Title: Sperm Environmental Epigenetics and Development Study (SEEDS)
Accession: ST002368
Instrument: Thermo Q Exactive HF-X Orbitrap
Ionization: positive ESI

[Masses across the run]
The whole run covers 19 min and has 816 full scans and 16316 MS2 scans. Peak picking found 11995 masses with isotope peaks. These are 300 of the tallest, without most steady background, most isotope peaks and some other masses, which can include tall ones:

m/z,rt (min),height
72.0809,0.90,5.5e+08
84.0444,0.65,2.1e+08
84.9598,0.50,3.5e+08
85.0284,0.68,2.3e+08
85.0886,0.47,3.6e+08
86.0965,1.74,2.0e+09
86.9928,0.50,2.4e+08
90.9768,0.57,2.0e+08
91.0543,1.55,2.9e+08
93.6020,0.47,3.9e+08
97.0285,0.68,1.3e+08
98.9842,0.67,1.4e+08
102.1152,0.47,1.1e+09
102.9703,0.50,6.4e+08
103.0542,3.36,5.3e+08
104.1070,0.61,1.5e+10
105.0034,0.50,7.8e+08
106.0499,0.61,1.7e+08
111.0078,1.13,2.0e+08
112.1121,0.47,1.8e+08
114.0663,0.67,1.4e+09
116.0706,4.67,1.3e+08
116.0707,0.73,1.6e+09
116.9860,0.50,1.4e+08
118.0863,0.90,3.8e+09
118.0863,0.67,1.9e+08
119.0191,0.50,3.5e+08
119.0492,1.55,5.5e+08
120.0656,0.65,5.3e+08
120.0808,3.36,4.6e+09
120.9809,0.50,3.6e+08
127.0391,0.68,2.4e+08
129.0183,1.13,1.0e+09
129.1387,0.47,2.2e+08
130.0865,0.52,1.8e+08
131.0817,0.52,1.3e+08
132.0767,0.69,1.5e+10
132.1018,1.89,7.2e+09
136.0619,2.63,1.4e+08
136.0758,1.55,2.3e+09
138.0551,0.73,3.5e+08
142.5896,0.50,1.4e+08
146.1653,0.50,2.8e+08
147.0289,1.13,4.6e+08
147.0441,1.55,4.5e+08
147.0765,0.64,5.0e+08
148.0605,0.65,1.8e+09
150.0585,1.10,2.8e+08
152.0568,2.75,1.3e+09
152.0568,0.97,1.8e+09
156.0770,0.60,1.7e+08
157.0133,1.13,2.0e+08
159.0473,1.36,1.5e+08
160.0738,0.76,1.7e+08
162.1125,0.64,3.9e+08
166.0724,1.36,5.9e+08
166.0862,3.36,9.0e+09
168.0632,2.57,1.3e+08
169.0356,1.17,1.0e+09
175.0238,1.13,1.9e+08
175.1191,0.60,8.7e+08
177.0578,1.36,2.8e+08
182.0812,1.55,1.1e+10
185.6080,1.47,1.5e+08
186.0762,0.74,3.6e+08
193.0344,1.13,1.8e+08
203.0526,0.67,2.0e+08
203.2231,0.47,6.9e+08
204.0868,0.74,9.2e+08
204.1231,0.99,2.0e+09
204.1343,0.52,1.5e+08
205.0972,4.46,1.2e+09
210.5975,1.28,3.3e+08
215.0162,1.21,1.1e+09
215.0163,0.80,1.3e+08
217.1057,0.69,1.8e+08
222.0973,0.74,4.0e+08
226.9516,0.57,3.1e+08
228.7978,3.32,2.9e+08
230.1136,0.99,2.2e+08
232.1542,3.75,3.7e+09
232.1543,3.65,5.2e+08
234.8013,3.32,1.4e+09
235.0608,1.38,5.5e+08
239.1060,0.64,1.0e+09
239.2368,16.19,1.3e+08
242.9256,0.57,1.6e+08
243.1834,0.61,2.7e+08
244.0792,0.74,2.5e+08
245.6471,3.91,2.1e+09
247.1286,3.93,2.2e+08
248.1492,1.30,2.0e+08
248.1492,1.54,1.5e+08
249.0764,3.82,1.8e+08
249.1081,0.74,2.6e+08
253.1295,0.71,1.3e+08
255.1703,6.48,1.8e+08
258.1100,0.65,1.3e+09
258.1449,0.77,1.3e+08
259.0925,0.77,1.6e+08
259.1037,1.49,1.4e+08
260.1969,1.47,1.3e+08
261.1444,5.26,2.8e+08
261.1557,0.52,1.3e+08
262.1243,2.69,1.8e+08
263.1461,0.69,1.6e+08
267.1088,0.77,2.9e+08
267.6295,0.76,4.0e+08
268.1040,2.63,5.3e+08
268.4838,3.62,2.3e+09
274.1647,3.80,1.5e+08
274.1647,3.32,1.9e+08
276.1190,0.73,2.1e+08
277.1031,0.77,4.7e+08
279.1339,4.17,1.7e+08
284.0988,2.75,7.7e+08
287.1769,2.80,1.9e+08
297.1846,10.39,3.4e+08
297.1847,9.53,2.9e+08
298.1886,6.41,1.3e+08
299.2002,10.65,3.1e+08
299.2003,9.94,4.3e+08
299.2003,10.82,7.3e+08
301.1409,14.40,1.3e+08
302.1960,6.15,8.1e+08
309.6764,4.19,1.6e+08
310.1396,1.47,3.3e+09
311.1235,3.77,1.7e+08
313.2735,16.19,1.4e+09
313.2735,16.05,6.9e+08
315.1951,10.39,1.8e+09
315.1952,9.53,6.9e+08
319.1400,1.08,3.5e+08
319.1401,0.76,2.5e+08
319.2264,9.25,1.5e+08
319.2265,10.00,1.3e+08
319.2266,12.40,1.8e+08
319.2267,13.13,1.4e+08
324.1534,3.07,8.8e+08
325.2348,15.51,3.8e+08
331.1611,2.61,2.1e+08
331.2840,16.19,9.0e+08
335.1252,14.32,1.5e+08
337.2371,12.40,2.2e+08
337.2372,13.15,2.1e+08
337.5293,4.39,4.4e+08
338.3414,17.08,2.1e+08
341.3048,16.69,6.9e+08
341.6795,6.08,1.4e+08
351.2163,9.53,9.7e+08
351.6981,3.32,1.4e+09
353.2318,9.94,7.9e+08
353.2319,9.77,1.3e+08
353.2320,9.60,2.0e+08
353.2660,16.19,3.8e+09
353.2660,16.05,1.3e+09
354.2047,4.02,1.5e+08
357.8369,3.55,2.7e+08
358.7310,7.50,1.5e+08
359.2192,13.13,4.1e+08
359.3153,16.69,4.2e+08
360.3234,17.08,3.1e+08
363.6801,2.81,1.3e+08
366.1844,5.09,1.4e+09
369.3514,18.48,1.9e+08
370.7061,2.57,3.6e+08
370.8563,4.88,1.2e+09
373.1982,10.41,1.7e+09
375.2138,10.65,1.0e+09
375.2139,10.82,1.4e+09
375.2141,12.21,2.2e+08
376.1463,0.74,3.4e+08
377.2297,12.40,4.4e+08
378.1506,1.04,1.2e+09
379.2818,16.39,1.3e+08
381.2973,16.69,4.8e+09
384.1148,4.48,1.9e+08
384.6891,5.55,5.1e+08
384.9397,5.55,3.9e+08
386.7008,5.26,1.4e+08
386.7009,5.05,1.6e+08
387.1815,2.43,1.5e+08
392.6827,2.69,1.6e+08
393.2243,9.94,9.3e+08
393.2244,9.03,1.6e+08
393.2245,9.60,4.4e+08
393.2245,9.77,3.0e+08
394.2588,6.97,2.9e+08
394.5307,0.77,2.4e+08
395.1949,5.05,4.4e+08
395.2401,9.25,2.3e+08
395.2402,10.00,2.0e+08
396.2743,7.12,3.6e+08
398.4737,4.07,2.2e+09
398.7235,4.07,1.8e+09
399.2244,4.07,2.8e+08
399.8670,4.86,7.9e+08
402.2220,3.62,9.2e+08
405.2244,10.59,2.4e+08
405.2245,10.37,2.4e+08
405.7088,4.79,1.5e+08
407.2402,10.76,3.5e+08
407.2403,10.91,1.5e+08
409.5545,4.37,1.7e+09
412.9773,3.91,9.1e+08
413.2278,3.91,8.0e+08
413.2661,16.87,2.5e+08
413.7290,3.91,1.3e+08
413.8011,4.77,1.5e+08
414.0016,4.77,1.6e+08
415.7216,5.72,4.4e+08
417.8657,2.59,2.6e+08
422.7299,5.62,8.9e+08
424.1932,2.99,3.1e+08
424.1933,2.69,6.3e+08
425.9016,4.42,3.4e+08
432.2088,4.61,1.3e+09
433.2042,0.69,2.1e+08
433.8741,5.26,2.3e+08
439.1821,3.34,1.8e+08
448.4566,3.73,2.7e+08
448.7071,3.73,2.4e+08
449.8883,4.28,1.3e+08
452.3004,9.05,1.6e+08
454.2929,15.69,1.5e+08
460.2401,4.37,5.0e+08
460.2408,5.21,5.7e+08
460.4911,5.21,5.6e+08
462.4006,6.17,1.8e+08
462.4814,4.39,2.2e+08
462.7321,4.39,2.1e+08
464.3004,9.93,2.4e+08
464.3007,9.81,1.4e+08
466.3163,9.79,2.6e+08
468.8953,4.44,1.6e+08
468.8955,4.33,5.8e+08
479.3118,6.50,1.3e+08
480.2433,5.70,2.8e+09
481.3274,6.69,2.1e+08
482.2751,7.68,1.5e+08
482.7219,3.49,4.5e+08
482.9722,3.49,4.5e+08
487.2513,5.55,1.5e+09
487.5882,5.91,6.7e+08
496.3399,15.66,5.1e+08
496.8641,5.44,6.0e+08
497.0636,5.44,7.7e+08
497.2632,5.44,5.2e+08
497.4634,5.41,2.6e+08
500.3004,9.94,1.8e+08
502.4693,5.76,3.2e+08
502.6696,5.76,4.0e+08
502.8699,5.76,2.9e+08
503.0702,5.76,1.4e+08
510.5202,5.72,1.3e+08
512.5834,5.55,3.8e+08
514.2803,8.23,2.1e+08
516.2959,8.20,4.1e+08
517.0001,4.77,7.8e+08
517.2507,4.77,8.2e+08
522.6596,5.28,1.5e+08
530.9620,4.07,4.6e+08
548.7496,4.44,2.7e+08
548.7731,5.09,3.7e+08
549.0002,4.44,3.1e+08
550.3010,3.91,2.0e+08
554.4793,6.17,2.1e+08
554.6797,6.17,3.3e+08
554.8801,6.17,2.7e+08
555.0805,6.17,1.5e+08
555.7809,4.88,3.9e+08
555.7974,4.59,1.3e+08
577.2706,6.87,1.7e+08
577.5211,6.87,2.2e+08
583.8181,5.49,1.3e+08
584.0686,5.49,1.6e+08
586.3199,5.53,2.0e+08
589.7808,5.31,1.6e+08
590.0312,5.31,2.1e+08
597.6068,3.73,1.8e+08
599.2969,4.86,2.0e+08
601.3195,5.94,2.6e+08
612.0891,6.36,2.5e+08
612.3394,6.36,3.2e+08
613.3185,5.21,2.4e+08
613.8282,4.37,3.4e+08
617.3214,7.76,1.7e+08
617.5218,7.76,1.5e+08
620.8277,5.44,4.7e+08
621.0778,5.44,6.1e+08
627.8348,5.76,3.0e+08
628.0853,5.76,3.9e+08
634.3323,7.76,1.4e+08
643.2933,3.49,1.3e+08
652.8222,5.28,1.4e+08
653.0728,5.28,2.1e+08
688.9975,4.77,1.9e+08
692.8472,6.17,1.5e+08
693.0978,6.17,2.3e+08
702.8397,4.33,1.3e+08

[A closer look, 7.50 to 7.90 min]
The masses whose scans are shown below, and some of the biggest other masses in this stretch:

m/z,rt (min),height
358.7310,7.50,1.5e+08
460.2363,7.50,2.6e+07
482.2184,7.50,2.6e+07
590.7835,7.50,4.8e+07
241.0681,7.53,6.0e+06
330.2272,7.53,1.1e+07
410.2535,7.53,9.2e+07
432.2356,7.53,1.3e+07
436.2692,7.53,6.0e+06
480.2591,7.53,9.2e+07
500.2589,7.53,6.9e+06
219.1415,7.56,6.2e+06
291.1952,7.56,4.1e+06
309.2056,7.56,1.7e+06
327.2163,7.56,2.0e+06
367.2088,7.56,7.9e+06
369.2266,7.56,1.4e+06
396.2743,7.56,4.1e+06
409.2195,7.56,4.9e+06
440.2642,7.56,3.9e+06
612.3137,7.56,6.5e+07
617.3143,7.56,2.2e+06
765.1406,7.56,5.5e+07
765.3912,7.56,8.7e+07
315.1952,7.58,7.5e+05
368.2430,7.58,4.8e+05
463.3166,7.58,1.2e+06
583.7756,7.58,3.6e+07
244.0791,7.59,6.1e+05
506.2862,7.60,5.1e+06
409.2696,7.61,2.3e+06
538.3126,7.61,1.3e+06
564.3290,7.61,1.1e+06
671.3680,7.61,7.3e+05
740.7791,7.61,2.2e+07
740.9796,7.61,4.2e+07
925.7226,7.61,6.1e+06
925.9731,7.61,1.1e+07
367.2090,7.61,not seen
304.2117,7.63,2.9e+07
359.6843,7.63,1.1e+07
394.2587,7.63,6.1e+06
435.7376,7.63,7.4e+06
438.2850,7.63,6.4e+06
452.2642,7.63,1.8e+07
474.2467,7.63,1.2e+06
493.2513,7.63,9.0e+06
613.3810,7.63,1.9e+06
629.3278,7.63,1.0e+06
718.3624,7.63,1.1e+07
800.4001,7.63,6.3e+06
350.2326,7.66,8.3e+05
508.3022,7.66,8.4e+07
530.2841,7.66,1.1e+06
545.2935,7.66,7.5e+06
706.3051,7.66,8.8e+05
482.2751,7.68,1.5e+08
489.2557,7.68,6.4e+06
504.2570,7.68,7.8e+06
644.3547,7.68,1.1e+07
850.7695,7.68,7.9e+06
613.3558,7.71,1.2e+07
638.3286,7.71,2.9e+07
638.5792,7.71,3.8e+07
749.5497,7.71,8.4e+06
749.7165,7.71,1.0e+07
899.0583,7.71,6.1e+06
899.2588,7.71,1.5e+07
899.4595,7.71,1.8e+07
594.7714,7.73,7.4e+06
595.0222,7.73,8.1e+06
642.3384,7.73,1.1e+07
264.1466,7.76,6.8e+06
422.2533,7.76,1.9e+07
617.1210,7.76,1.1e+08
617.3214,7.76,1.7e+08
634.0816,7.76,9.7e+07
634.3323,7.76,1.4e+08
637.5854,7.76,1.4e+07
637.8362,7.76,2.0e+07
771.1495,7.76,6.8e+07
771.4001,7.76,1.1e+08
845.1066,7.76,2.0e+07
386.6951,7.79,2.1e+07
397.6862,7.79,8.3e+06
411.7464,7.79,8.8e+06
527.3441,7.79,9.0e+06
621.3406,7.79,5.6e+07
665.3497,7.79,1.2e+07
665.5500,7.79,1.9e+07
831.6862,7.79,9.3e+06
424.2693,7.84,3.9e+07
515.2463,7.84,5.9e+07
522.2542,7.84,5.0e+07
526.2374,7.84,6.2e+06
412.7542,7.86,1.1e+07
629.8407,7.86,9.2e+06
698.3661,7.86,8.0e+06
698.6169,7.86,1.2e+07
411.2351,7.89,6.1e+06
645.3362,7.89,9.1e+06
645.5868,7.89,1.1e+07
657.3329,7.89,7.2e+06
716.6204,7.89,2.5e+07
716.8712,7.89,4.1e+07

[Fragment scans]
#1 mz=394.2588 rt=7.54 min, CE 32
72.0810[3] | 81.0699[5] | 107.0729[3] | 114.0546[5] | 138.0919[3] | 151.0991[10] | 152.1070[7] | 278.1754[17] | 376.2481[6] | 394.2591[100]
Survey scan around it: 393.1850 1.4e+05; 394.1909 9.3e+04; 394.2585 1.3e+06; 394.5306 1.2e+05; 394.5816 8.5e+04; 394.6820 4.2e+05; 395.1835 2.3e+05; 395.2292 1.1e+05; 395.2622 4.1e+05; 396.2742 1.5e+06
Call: Ion formula C22H36NO5+; adduct and structure open. (p = 0.99).
Fragment ions:
- 394.2591: C22H36NO5+ precursor
- 376.2481: C22H34NO4+ (loss of H2O)
- 278.1754: C16H24NO3+ (loss of C6H12O2)
- 152.1070: C9H14NO+
- 151.0991: C9H13NO+•
- 138.0919: C8H12NO+
- 114.0546: C5H8NO2+
- 107.0729: C7H9N+•
- 81.0699: C6H9+
- 72.0810: C4H10N+

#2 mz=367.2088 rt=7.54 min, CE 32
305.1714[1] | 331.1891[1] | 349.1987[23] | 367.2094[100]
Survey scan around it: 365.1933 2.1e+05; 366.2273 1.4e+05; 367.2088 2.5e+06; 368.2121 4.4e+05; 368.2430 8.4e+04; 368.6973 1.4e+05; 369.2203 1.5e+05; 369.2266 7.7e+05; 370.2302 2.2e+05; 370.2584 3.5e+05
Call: Likely formula C18H32O6 ([M+Na]+, ion C18H32NaO6+). (p = 0.96).
Fragment ions:
- 367.2094: C18H32NaO6+ precursor
- 349.1987: C18H30NaO5+ (loss of H2O)

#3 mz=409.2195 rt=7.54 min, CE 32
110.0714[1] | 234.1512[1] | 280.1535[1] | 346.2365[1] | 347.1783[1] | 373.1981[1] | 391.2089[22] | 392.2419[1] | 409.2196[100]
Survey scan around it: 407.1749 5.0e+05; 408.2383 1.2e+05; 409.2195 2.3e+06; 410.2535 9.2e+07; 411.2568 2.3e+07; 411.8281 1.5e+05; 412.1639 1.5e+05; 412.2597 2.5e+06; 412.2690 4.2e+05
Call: Ion formula probably C20H34NaO7+. (p = 0.60).
Fragment ions:
- 409.2196: C20H34NaO7+ precursor
- 391.2089: C20H32NaO6+ (loss of H2O)

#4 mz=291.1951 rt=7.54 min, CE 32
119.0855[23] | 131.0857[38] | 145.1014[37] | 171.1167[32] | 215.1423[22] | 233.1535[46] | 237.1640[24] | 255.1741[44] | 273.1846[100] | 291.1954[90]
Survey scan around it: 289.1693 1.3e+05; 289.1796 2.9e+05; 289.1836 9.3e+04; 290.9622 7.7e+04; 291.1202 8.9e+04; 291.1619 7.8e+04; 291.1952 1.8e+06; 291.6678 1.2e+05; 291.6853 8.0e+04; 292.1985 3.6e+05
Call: Ion formula C18H27O3+; adduct and structure open. (p = 0.99).
Fragment ions:
- 291.1954: C18H27O3+ precursor
- 273.1846: C18H25O2+ (loss of H2O)
- 255.1741: C18H23O+ (loss of 2 H2O)
- 237.1640: C18H21+ (loss of 3 H2O)
- 233.1535: C15H21O2+ (loss of C3H6O)
- 215.1423: C15H19O+ (loss of C3H8O2)
- 171.1167: C13H15+ (loss of C5H12O3)
- 145.1014: C11H13+ (loss of C7H14O3)
- 131.0857: C10H11+ (loss of C8H16O3)
- 119.0855: C9H11+ (loss of C9H16O3)

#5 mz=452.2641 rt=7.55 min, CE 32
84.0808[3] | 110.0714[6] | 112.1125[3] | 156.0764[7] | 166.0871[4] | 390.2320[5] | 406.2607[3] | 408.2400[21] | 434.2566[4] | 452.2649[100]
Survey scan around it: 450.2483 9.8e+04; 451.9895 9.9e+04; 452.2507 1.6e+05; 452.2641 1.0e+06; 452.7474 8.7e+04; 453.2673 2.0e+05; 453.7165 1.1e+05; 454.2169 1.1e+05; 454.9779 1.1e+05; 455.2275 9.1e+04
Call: Ion formula probably C24H38NO7+. This scan alone may not settle the call. (p = 0.79).
Fragment ions:
- 452.2649: C24H38NO7+ precursor
- 408.2400: C22H34NO6+ (loss of C2H4O)
- 406.2607: C23H36NO5+ (loss of CH2O2)
- 166.0871: C9H12NO2+
- 112.1125: C7H14N+
- 84.0808: C5H10N+

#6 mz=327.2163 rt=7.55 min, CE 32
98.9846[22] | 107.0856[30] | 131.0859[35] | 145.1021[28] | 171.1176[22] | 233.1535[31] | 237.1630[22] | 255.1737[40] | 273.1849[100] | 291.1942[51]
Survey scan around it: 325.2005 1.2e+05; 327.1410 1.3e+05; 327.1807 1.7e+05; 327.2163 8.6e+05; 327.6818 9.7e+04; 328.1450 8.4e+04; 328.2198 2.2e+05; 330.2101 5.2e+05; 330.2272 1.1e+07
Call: Likely formula C18H30O5 ([M+H]+, ion C18H31O5+). (p = 0.92).
Fragment ions:
- 273.1849: C18H25O2+ (loss of 3 H2O)
- 255.1737: C18H23O+
- 237.1630: C18H21+
- 233.1535: C15H21O2+
- 171.1176: C13H15+
- 145.1021: C11H13+
- 131.0859: C10H11+
- 107.0856: C8H11+

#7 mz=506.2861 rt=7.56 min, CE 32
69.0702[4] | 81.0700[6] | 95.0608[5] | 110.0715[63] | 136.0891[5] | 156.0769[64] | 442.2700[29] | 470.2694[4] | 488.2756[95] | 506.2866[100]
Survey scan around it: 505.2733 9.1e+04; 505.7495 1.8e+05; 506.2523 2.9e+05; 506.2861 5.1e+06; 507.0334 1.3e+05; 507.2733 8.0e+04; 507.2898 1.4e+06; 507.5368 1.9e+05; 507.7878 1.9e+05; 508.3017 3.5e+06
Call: Likely formula C26H39N3O7 ([M+H]+, ion C26H40N3O7+). (p = 0.80).
Fragment ions:
- 506.2866: C26H40N3O7+ precursor
- 488.2756: C26H38N3O6+ (loss of H2O)
- 442.2700: C25H36N3O4+ (loss of CH2O2 + H2O)
- 156.0769: C6H10N3O2+
- 110.0715: C5H8N3+
- 95.0608: C5H7N2+
- 81.0700: C6H9+
- 69.0702: C5H9+

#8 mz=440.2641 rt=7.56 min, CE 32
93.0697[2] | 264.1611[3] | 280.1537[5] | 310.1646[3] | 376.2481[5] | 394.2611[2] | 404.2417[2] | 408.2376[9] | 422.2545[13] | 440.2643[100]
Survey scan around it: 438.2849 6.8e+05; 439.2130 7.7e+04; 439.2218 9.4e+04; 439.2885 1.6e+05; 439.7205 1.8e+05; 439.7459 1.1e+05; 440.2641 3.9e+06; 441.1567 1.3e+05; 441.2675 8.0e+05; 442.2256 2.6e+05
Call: Ion formula C23H38NO7+; adduct and structure open. (p = 0.93).
Fragment ions:
- 440.2643: C23H38NO7+ precursor
- 422.2545: C23H36NO6+ (loss of H2O)
- 408.2376: C22H34NO6+ (loss of CH4O)
- 376.2481: C22H34NO4+ (loss of CH2O2 + H2O)
- 310.1646: C16H24NO5+ (loss of C7H14O2)
- 280.1537: C15H22NO4+ (loss of C8H16O3)
- 93.0697: C7H9+

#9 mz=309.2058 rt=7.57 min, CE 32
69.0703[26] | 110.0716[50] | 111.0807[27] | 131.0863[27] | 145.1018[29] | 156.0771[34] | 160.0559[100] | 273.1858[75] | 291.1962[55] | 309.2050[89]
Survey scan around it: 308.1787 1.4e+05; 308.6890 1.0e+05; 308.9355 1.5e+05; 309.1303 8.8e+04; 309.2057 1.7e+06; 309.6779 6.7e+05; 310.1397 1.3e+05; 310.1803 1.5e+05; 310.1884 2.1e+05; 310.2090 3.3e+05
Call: Elutes with scan 6, and together they fit one molecule, C18H30O5, as [M+H]+ there and [M+H-H2O]+ here. From this scan alone: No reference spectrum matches. No formula scored well. Mass differences fit H2O to 291.1962, 2 H2O to 273.1858. Low-mass fragments fit 145.1018 C11H13+, 111.0807 C7H11O+, 110.0716 C5H8N3+, 69.0703 C5H9+. Often a marker: 110.0716 (histidine immonium); isomers are possible.

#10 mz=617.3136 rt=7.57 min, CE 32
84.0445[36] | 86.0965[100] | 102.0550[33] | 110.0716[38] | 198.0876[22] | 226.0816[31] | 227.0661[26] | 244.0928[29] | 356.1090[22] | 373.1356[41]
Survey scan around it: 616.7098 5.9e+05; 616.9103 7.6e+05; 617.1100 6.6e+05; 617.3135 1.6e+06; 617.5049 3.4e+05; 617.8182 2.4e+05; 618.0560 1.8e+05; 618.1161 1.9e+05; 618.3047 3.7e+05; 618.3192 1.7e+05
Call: Likely formula C26H44N6O11 ([M+H]+, ion C26H45N6O11+). (p = 0.98).
Fragment ions:
- 373.1356: C14H21N4O8+
- 356.1090: C14H18N3O8+
- 244.0928: C9H14N3O5+
- 227.0661: C9H11N2O5+
- 226.0816: C9H12N3O4+
- 198.0876: C8H12N3O3+
- 110.0716: C5H8N3+
- 102.0550: C4H8NO2+
- 86.0965: C5H12N+
- 84.0445: C4H6NO+

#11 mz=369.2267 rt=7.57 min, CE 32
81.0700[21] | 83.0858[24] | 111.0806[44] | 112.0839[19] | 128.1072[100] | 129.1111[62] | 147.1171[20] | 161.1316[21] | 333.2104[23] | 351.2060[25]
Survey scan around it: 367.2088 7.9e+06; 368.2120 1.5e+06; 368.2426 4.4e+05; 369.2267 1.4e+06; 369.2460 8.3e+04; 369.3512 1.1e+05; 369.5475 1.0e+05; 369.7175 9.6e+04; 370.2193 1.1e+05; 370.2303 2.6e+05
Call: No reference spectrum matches. No formula scored well. Low-mass fragments fit 147.1171 C11H15+, 128.1072 C7H14NO+, 111.0806 C7H11O+, 83.0858 C6H11+, 81.0700 C6H9+.

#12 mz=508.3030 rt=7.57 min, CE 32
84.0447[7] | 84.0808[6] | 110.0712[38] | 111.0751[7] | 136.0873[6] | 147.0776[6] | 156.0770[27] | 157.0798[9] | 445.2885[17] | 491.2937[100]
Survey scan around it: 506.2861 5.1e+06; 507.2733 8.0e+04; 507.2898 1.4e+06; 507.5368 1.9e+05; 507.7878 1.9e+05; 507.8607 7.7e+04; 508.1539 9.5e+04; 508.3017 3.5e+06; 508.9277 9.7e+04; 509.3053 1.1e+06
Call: Ion formula C26H42N3O7+; adduct and structure open. This scan alone may not settle the call. Some main peaks are unassigned, so the spectrum may be mixed.

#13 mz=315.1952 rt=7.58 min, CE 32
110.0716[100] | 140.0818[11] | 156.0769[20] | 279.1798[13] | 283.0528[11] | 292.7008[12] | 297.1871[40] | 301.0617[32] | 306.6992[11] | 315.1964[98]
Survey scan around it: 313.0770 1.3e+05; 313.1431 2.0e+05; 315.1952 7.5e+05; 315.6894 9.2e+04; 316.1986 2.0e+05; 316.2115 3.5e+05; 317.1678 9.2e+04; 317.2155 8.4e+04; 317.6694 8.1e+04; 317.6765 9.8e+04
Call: Ion formula C20H27O3+; adduct and structure open. This scan alone may not settle the call.

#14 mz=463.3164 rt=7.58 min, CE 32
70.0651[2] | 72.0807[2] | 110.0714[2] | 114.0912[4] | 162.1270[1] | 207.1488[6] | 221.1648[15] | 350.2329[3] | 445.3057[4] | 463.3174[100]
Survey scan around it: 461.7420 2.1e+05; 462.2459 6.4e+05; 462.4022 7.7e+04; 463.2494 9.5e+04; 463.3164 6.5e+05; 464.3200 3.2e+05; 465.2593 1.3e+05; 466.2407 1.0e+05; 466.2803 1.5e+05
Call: Ion formula probably C26H43N2O5+. (p = 0.51).
Fragment ions:
- 463.3174: C26H43N2O5+ precursor
- 445.3057: C26H41N2O4+ (loss of H2O)
- 350.2329: C20H32NO4+ (loss of C6H11NO)
- 221.1648: C13H21N2O+
- 207.1488: C12H19N2O+
- 162.1270: C11H16N+
- 114.0912: C6H12NO+
- 72.0807: C4H10N+
- 70.0651: C4H8N+

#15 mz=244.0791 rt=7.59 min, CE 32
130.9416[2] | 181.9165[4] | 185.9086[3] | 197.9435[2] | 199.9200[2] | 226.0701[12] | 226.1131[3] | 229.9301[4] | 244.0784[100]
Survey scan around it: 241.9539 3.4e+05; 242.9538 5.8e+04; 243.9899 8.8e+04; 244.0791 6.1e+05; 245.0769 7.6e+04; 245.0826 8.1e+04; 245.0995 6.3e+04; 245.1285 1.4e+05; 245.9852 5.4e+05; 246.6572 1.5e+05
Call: Ion formula probably C8H15NNaO6+.

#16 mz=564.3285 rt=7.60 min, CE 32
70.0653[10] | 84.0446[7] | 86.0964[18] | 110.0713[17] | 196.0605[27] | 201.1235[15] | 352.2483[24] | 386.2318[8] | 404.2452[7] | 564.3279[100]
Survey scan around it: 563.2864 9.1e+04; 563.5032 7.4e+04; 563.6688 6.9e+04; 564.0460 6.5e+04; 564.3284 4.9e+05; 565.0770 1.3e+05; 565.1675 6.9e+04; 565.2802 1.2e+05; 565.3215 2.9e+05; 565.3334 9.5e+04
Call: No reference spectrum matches. Ranked ion formulas (unconfirmed): C29H46N3O8+ 0.85. If right, neutral C29H45N3O8, [M+H]+. Assuming C29H46N3O8+: assigned ions: 386.2318 C23H32NO4+, 352.2483 C20H34NO4+, 201.1235 C9H17N2O3+, 196.0605 C9H10NO4+, 110.0713 C5H8N3+, 86.0964 C5H12N+, 84.0446 C4H6NO+, 70.0653 C4H8N+.

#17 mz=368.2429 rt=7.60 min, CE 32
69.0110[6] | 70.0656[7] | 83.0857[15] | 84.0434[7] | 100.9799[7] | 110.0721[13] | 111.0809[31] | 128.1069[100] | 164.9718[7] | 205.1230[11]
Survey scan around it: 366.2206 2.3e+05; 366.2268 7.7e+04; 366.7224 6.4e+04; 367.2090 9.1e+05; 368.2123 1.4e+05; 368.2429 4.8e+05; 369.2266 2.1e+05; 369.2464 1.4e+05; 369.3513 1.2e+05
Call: Ion formula probably C20H34NO5+. (p = 0.58).
Fragment ions:
- 205.1230: C13H17O2+ (loss of C7H17NO3)
- 128.1069: C7H14NO+
- 111.0809: C7H11O+
- 83.0857: C6H11+
- 70.0656: C4H8N+

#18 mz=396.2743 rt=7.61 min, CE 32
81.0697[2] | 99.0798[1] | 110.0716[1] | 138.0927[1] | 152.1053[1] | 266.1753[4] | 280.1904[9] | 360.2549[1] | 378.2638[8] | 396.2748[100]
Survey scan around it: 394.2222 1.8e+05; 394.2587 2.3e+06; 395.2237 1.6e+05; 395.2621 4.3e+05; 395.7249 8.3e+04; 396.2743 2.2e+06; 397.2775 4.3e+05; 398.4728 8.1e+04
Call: Ion formula probably C22H38NO5+. (p = 0.66).
Fragment ions:
- 396.2748: C22H38NO5+ precursor
- 378.2638: C22H36NO4+ (loss of H2O)
- 360.2549: C22H34NO3+ (loss of 2 H2O)
- 280.1904: C16H26NO3+ (loss of C6H12O2)
- 266.1753: C15H24NO3+ (loss of C7H14O2)
- 99.0798: C6H11O+
- 81.0697: C6H9+

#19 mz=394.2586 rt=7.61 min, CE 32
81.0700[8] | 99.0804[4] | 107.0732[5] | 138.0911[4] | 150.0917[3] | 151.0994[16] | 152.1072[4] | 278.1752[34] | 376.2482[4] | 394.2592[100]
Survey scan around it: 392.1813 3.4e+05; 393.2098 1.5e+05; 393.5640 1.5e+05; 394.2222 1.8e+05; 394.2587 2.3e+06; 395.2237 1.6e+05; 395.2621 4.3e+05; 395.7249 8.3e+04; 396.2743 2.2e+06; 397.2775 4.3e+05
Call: Ion formula C22H36NO5+; adduct and structure open. (p = 0.99).
Fragment ions:
- 394.2592: C22H36NO5+ precursor
- 376.2482: C22H34NO4+ (loss of H2O)
- 278.1752: C16H24NO3+ (loss of C6H12O2)
- 152.1072: C9H14NO+
- 151.0994: C9H13NO+•
- 150.0917: C9H12NO+
- 138.0911: C8H12NO+
- 107.0732: C7H9N+•
- 99.0804: C6H11O+
- 81.0700: C6H9+

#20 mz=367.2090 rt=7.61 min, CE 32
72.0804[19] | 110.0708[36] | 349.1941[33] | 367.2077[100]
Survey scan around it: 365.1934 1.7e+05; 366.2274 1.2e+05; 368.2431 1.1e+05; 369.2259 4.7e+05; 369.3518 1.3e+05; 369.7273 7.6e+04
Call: Ion formula C18H32NaO6+; adduct and structure open. This scan alone may not settle the call.

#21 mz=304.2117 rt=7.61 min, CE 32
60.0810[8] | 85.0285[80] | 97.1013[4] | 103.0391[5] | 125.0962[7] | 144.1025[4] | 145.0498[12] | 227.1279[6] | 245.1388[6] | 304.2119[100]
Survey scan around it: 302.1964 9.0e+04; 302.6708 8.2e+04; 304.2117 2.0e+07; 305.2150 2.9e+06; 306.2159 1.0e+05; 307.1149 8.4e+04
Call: Fragments are those of a acylcarnitine. Mass fits CAR 8:0;O, C15H29NO5, as [M+H]+. Only the carbons, unsaturation and extra oxygens of the chain are known.
Fragment ions:
- 304.2119: C15H30NO5+ precursor
- 245.1388: C12H21O5+ (loss of C3H9N)
- 227.1279: C12H19O4+
- 145.0498: C6H9O4+ (loss of C9H21NO)
- 144.1025: C7H14NO2+ (loss of C8H16O3)
- 125.0962: C8H13O+ (loss of C7H17NO4)
- 103.0391: C4H7O3+
- 97.1013: C7H13+
- 85.0285: C4H5O2+
- 60.0810: C3H10N+

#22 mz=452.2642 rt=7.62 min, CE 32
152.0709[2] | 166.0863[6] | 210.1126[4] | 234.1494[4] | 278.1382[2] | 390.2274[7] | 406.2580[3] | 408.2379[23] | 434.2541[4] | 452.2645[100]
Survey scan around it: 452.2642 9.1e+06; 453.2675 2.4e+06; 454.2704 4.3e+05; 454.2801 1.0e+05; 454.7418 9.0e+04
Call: Ion formula probably C24H38NO7+. (p = 0.81).
Fragment ions:
- 452.2645: C24H38NO7+ precursor
- 434.2541: C24H36NO6+ (loss of H2O)
- 408.2379: C22H34NO6+ (loss of C2H4O)
- 406.2580: C23H36NO5+ (loss of CH2O2)
- 390.2274: C22H32NO5+ (loss of C2H6O2)
- 278.1382: C15H20NO4+ (loss of C9H18O3)
- 234.1494: C14H20NO2+
- 210.1126: C11H16NO3+
- 166.0863: C9H12NO2+
- 152.0709: C8H10NO2+

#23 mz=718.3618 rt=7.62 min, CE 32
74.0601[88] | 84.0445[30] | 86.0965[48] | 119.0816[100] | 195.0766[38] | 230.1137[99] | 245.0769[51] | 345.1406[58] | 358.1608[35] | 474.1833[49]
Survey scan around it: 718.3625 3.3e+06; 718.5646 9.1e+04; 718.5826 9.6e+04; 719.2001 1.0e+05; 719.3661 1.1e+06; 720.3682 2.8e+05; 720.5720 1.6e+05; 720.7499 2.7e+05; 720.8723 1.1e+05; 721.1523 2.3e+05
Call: Likely formula C30H51N7O13 ([M+H]+, ion C30H52N7O13+). (p = 0.99).
Fragment ions:
- 474.1833: C18H28N5O10+
- 358.1608: C15H24N3O7+
- 245.0769: C9H13N2O6+
- 230.1137: C9H16N3O4+
- 195.0766: C9H11N2O3+
- 119.0816: C4H11N2O2+
- 86.0965: C5H12N+
- 84.0445: C4H6NO+
- 74.0601: C3H8NO+

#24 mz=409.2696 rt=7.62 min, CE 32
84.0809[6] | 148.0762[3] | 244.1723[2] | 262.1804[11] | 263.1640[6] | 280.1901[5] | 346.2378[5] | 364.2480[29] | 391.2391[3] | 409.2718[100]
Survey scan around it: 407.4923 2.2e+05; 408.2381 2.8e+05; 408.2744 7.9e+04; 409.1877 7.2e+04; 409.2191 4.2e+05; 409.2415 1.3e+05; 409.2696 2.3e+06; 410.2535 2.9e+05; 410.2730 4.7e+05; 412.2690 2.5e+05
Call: Ion formula C22H37N2O5+; adduct and structure open. (p = 0.95).
Fragment ions:
- 409.2718: C22H37N2O5+ precursor
- 364.2480: C21H34NO4+ (loss of CH3NO)
- 346.2378: C21H32NO3+ (loss of CH5NO2)
- 280.1901: C16H26NO3+ (loss of C6H11NO2)
- 263.1640: C16H23O3+ (loss of C6H14N2O2)
- 262.1804: C16H24NO2+ (loss of C6H13NO3)
- 148.0762: C9H10NO+
- 84.0809: C5H10N+

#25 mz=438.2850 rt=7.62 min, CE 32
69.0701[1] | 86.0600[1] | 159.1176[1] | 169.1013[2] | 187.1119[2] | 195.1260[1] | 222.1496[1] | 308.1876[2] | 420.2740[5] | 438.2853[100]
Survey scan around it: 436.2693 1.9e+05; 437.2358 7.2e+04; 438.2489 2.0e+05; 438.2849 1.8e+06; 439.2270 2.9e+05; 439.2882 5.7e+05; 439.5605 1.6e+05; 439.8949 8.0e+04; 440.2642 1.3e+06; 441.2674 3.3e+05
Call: Ion formula probably C24H40NO6+. (p = 0.65).
Fragment ions:
- 438.2853: C24H40NO6+ precursor
- 420.2740: C24H38NO5+ (loss of H2O)
- 222.1496: C13H20NO2+
- 195.1260: C11H17NO2+•
- 187.1119: C13H15O+
- 169.1013: C13H13+
- 159.1176: C12H15+
- 86.0600: C4H8NO+
- 69.0701: C5H9+

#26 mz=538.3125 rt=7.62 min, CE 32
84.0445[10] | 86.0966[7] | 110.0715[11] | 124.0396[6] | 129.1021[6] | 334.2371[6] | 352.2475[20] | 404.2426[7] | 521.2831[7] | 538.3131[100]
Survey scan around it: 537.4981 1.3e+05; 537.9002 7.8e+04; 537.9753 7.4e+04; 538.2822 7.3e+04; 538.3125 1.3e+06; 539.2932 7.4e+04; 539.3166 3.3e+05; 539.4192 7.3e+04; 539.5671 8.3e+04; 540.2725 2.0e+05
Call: The ion is best explained as C27H44N3O8+.
Fragment ions:
- 538.3131: C27H44N3O8+ precursor
- 404.2426: C23H34NO5+ (loss of C4H10N2O3)
- 352.2475: C20H34NO4+ (loss of C7H10N2O4)
- 334.2371: C20H32NO3+
- 129.1021: C6H13N2O+
- 124.0396: C6H6NO2+
- 110.0715: C5H8N3+
- 86.0966: C5H12N+
- 84.0445: C4H6NO+

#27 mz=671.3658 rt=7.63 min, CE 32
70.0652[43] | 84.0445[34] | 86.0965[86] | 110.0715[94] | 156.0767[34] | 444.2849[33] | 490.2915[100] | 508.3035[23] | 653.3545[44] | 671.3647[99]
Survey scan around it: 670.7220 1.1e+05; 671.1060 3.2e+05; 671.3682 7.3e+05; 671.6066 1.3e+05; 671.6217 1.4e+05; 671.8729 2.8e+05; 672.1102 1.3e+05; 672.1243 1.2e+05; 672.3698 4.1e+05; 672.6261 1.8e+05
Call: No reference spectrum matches. Ranked ion formulas (unconfirmed): C35H51N4O9+ 0.21. Mass differences fit H2O to 653.3545. Low-mass fragments fit 156.0767 C6H10N3O2+, 110.0715 C5H8N3+, 86.0965 C5H12N+, 84.0445 C4H6NO+, 70.0652 C4H8N+. Often a marker: 110.0715 (histidine immonium), 86.0965 (leucine or isoleucine immonium), 84.0445 (glutamate or glutamine fragment); isomers are possible. The spectrum may be mixed.

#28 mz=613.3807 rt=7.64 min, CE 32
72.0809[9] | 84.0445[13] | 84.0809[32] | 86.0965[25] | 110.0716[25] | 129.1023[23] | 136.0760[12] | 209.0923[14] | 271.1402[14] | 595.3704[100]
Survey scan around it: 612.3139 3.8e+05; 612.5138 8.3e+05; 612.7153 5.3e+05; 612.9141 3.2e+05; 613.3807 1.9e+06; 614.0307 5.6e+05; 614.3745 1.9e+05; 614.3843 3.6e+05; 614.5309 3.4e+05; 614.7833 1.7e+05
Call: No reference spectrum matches. Ranked ion formulas (unconfirmed): C30H53N4O9+ 0.87; C29H50N8NaO5+ 0.13. If right, neutral C30H52N4O9, [M+H]+. Assuming C30H53N4O9+: fragment formulas: 595.3704 C30H51N4O8+, 271.1402 C11H19N4O4+, 209.0923 C10H13N2O3+, 136.0760 C8H10NO+, 129.1023 C6H13N2O+, 110.0716 C5H8N3+, 86.0965 C5H12N+, 84.0809 C5H10N+, 84.0445 C4H6NO+, 72.0809 C4H10N+. Mass differences fit H2O to 595.3704. The spectrum may be mixed.

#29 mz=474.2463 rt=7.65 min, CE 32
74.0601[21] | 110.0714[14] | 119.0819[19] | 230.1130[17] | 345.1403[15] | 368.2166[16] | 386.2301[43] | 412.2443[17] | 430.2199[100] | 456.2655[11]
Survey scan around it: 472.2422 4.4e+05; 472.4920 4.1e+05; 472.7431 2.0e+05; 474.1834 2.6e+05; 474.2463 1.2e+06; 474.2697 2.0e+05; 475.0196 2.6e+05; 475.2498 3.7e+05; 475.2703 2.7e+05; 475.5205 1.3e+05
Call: Ion formula probably C24H37NNaO7+. Another ion of the same compound would help confirm this. (p = 0.79).
Fragment ions:
- 430.2199: C22H33NNaO6+ (loss of C2H4O)
- 386.2301: C21H33NNaO4+ (loss of C3H4O3)
- 74.0601: C3H8NO+

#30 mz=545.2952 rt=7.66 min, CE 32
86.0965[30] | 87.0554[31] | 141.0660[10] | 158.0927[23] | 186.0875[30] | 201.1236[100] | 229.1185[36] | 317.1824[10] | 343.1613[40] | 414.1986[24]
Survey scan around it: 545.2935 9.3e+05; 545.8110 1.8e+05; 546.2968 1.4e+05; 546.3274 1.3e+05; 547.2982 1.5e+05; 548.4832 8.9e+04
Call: Likely formula C23H40N6O9 ([M+H]+, ion C23H41N6O9+). (p = 0.99).
Fragment ions:
- 414.1986: C17H28N5O7+ (loss of C6H13NO2)
- 343.1613: C14H23N4O6+
- 317.1824: C13H25N4O5+
- 229.1185: C10H17N2O4+
- 201.1236: C9H17N2O3+
- 186.0875: C7H12N3O3+
- 158.0927: C6H12N3O2+
- 141.0660: C6H9N2O2+
- 87.0554: C3H7N2O+
- 86.0965: C5H12N+

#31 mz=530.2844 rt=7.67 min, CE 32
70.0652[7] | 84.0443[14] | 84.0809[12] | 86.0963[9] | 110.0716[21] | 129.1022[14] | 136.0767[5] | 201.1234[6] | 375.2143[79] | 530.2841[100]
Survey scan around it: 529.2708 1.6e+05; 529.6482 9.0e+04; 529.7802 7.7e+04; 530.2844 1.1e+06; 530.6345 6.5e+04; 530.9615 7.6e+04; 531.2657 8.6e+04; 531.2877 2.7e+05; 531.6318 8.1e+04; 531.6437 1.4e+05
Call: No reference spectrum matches. Ranked ion formulas (unconfirmed): C26H41N3NaO7+ 0.09. Low-mass fragments fit 129.1022 C6H13N2O+, 110.0716 C5H8N3+, 86.0963 C5H12N+, 84.0809 C5H10N+, 84.0443 C4H6NO+, 70.0652 C4H8N+. Often a marker: 110.0716 (histidine immonium), 84.0443 (glutamate or glutamine fragment); isomers are possible.

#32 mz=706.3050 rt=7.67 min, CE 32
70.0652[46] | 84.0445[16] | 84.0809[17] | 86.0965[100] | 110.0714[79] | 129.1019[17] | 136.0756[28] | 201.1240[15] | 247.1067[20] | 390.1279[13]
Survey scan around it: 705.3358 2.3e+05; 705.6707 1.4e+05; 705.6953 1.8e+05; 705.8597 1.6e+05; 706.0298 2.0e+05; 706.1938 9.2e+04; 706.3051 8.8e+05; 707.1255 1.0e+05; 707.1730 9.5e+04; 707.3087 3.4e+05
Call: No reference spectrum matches. No formula scored well. Low-mass fragments fit 136.0756 C8H10NO+, 110.0714 C5H8N3+, 86.0965 C5H12N+, 84.0809 C5H10N+, 84.0445 C4H6NO+, 70.0652 C4H8N+. Often a marker: 136.0756 (tyrosine immonium), 110.0714 (histidine immonium), 86.0965 (leucine or isoleucine immonium); isomers are possible.

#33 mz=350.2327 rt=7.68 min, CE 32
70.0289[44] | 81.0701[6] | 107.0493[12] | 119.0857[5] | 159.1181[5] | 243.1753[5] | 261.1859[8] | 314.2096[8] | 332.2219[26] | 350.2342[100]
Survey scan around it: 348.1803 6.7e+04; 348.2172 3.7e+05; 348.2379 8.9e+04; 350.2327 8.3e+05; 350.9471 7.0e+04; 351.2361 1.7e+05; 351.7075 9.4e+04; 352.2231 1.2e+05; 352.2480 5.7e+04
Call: Ion formula C20H32NO4+; adduct and structure open. Another ion of the same compound would help confirm this. (p = 0.91).
Fragment ions:
- 350.2342: C20H32NO4+ precursor
- 332.2219: C20H30NO3+ (loss of H2O)
- 261.1859: C17H25O2+ (loss of C3H7NO2)
- 243.1753: C17H23O+ (loss of C3H9NO3)
- 119.0857: C9H11+
- 107.0493: C7H7O+
- 81.0701: C6H9+
- 70.0289: C3H4NO+

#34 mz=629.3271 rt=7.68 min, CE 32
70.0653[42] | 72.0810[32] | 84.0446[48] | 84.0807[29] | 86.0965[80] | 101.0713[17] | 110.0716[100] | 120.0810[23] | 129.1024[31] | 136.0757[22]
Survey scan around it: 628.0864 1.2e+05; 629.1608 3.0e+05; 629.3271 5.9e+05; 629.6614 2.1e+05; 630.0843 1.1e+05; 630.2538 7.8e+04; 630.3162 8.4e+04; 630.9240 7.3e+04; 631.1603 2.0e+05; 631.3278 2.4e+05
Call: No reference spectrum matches. No formula scored well. Low-mass fragments fit 136.0757 C8H10NO+, 129.1024 C6H13N2O+, 120.0810 C8H10N+, 110.0716 C5H8N3+, 101.0713 C4H9N2O+, 86.0965 C5H12N+, 84.0807 C5H10N+, 84.0446 C4H6NO+, 72.0810 C4H10N+, 70.0653 C4H8N+. Often a marker: 136.0757 (tyrosine immonium), 120.0810 (phenylalanine immonium), 110.0716 (histidine immonium); isomers are possible.

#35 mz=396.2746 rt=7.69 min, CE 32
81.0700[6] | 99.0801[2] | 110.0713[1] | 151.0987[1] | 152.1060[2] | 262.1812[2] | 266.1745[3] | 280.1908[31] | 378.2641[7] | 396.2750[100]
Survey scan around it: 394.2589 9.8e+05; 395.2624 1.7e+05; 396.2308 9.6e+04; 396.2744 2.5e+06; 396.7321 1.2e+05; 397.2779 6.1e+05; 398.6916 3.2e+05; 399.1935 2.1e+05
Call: Ion formula probably C22H38NO5+. (p = 0.66).
Fragment ions:
- 396.2750: C22H38NO5+ precursor
- 378.2641: C22H36NO4+ (loss of H2O)
- 280.1908: C16H26NO3+ (loss of C6H12O2)
- 266.1745: C15H24NO3+ (loss of C7H14O2)
- 262.1812: C16H24NO2+ (loss of C6H14O3)
- 99.0801: C6H11O+
- 81.0700: C6H9+

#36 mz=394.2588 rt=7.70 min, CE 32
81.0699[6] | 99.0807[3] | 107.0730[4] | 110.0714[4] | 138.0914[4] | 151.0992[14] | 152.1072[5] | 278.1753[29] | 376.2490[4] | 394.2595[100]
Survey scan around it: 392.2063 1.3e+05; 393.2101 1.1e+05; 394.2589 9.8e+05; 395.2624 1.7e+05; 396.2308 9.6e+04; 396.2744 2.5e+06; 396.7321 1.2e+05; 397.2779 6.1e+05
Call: Ion formula C22H36NO5+; adduct and structure open. (p = 0.99).
Fragment ions:
- 394.2595: C22H36NO5+ precursor
- 376.2490: C22H34NO4+ (loss of H2O)
- 278.1753: C16H24NO3+ (loss of C6H12O2)
- 152.1072: C9H14NO+
- 151.0992: C9H13NO+•
- 138.0914: C8H12NO+
- 107.0730: C7H9N+•
- 99.0807: C6H11O+
- 81.0699: C6H9+

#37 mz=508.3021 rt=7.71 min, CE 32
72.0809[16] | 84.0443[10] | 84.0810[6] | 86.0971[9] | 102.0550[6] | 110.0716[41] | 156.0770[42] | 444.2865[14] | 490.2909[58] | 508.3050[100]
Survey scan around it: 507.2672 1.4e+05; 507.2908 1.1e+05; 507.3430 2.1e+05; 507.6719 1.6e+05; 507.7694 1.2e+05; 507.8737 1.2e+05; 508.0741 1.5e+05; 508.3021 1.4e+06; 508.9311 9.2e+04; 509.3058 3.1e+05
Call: Ion formula probably C26H42N3O7+. (p = 0.75).
Fragment ions:
- 508.3050: C26H42N3O7+ precursor
- 490.2909: C26H40N3O6+ (loss of H2O)
- 444.2865: C25H38N3O4+ (loss of CH2O2 + H2O)
- 156.0770: C6H10N3O2+
- 110.0716: C5H8N3+
- 102.0550: C4H8NO2+
- 86.0971: C5H12N+
- 84.0810: C5H10N+
- 84.0443: C4H6NO+
- 72.0809: C4H10N+

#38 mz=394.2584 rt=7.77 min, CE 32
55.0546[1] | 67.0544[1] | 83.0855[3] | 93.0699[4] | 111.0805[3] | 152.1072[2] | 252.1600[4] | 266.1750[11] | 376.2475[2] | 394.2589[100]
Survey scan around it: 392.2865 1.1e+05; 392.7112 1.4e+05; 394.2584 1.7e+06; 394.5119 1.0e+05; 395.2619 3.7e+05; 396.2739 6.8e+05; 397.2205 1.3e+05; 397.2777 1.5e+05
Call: Ion formula C22H36NO5+; adduct and structure open. (p = 0.98).
Fragment ions:
- 394.2589: C22H36NO5+ precursor
- 376.2475: C22H34NO4+ (loss of H2O)
- 266.1750: C15H24NO3+ (loss of C7H12O2)
- 252.1600: C14H22NO3+ (loss of C8H14O2)
- 152.1072: C9H14NO+
- 111.0805: C7H11O+
- 93.0699: C7H9+
- 83.0855: C6H11+
- 67.0544: C5H7+
- 55.0546: C4H7+

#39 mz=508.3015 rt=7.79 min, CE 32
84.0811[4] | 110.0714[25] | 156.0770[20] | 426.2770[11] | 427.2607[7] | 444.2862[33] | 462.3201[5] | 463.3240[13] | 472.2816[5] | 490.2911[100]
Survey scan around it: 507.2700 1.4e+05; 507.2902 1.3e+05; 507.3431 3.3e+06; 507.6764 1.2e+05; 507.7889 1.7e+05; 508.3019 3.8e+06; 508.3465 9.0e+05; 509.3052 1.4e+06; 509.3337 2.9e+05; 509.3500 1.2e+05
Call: Likely formula C26H41N3O7 ([M+H]+, ion C26H42N3O7+). (p = 0.78).
Fragment ions:
- 490.2911: C26H40N3O6+ (loss of H2O)
- 472.2816: C26H38N3O5+ (loss of 2 H2O)
- 444.2862: C25H38N3O4+ (loss of CH2O2 + H2O)
- 427.2607: C25H35N2O4+
- 426.2770: C25H36N3O3+
- 156.0770: C6H10N3O2+
- 110.0714: C5H8N3+
- 84.0811: C5H10N+

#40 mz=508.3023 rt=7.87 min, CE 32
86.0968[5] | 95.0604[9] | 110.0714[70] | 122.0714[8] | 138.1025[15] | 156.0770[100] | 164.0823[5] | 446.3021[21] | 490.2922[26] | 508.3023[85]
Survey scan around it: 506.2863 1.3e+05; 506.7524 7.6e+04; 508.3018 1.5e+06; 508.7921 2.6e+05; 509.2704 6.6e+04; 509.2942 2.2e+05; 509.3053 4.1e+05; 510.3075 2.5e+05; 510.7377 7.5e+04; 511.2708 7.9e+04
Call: Likely formula C26H41N3O7 ([M+H]+, ion C26H42N3O7+). (p = 0.75).
Fragment ions:
- 508.3023: C26H42N3O7+ precursor
- 490.2922: C26H40N3O6+ (loss of H2O)
- 446.3021: C25H40N3O4+ (loss of CH2O3)
- 164.0823: C8H10N3O+
- 156.0770: C6H10N3O2+
- 138.1025: C7H12N3+
- 122.0714: C6H8N3+
- 110.0714: C5H8N3+
- 95.0604: C5H7N2+
- 86.0968: C5H12N+
Possible structures for C26H41N3O7 [M+H]+ (probability):
- 0.11 CCCCCC(O)C=CC1C(O)CC(=O)C1CCCCC(O)CC(=O)NC(Cc1cnc[nH]1)C(=O)O (in silico)
- 0.89 not listed

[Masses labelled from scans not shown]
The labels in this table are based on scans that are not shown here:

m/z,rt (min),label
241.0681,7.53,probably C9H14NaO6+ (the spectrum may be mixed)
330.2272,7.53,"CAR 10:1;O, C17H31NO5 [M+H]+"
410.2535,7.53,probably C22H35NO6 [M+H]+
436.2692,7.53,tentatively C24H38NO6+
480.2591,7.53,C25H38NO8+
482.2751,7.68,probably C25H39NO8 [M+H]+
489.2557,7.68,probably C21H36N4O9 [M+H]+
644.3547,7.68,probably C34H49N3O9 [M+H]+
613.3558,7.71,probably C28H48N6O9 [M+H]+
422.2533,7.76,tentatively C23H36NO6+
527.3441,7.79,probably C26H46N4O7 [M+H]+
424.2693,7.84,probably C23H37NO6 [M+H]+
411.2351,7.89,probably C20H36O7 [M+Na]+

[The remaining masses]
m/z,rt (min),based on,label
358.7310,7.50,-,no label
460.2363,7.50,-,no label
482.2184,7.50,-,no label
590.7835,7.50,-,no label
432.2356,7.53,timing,probably [M+Na]+ of the molecule that gives 410.2535 (C22H35NO6)
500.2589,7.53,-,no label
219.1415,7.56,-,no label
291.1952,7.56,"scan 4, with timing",probably [M+H-2H2O]+ of the molecule that gives 327.2163 (C18H30O5)
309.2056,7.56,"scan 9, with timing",probably [M+H-H2O]+ of the molecule that gives 327.2163 (C18H30O5)
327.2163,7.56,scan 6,probably C18H30O5 [M+H]+
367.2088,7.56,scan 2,probably C18H32O6 [M+Na]+
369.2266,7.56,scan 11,no label
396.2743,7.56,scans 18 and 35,tentatively C22H38NO5+
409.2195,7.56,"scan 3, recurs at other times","tentatively C20H34NaO7+ (perhaps background, or a peak's tail)"
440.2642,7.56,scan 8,C23H38NO7+
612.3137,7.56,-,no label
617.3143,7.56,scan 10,probably C26H44N6O11 [M+H]+
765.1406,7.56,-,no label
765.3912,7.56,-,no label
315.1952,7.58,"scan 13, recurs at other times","probably C20H27O3+ (perhaps background, or a peak's tail)"
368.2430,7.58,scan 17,tentatively C20H34NO5+
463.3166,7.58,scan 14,tentatively C26H43N2O5+
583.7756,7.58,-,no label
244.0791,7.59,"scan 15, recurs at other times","tentatively C8H15NNaO6+ (perhaps background, or a peak's tail)"
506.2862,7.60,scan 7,probably C26H39N3O7 [M+H]+
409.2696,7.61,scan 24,C22H37N2O5+
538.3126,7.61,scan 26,C27H44N3O8+
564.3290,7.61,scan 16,no label
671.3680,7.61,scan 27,no label
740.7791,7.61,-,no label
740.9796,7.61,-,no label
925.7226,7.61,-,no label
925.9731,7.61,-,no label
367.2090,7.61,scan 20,"probably C18H32NaO6+ (not in the survey scan, so doubtful)"
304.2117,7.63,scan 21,"CAR 8:0;O, C15H29NO5 [M+H]+"
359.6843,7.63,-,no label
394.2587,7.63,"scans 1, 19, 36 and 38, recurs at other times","C22H36NO5+ (perhaps background, or a peak's tail)"
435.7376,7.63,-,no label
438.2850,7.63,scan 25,tentatively C24H40NO6+
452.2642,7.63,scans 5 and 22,tentatively C24H38NO7+
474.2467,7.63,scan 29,tentatively C24H37NNaO7+
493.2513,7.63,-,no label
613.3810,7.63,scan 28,no label
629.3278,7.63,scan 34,no label
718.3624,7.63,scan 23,probably C30H51N7O13 [M+H]+
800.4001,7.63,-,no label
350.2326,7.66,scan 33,probably C20H32NO4+
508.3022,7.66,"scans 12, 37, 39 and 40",probably C26H41N3O7 [M+H]+
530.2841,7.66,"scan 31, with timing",probably [M+Na]+ of the molecule that gives 508.3022 (C26H41N3O7)
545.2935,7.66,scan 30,probably C23H40N6O9 [M+H]+
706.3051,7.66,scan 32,no label
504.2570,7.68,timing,probably [M+Na]+ of the molecule that gives 482.2751 (C25H39NO8)
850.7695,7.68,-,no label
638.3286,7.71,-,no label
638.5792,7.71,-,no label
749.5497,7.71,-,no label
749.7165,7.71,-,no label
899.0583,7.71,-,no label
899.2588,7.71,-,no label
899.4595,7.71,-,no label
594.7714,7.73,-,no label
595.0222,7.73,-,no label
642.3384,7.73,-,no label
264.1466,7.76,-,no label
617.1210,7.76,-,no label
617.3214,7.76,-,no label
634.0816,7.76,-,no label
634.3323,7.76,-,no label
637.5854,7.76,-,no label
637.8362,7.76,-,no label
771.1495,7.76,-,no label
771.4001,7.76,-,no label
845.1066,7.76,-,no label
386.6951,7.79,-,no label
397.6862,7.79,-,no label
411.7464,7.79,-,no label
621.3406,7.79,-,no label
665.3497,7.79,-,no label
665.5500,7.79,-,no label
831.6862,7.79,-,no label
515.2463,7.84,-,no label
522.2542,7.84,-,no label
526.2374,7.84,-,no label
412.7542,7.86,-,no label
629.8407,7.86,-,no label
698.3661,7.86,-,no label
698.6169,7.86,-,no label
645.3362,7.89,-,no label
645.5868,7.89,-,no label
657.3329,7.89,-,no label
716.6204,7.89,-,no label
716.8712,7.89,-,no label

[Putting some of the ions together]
- At 7.53 min, 2 masses probably come from one molecule, C22H35NO6: 410.2535 [M+H]+ and 432.2356 [M+Na]+.
- At 7.56 min, 3 masses probably come from one molecule, C18H30O5: 327.2163 [M+H]+, 309.2056 [M+H-H2O]+ and 291.1952 [M+H-2H2O]+.
- At 7.66 min, 2 masses probably come from one molecule, C26H41N3O7: 508.3022 [M+H]+ and 530.2841 [M+Na]+.
- At 7.68 min, 2 masses probably come from one molecule, C25H39NO8: 482.2751 [M+H]+ and 504.2570 [M+Na]+.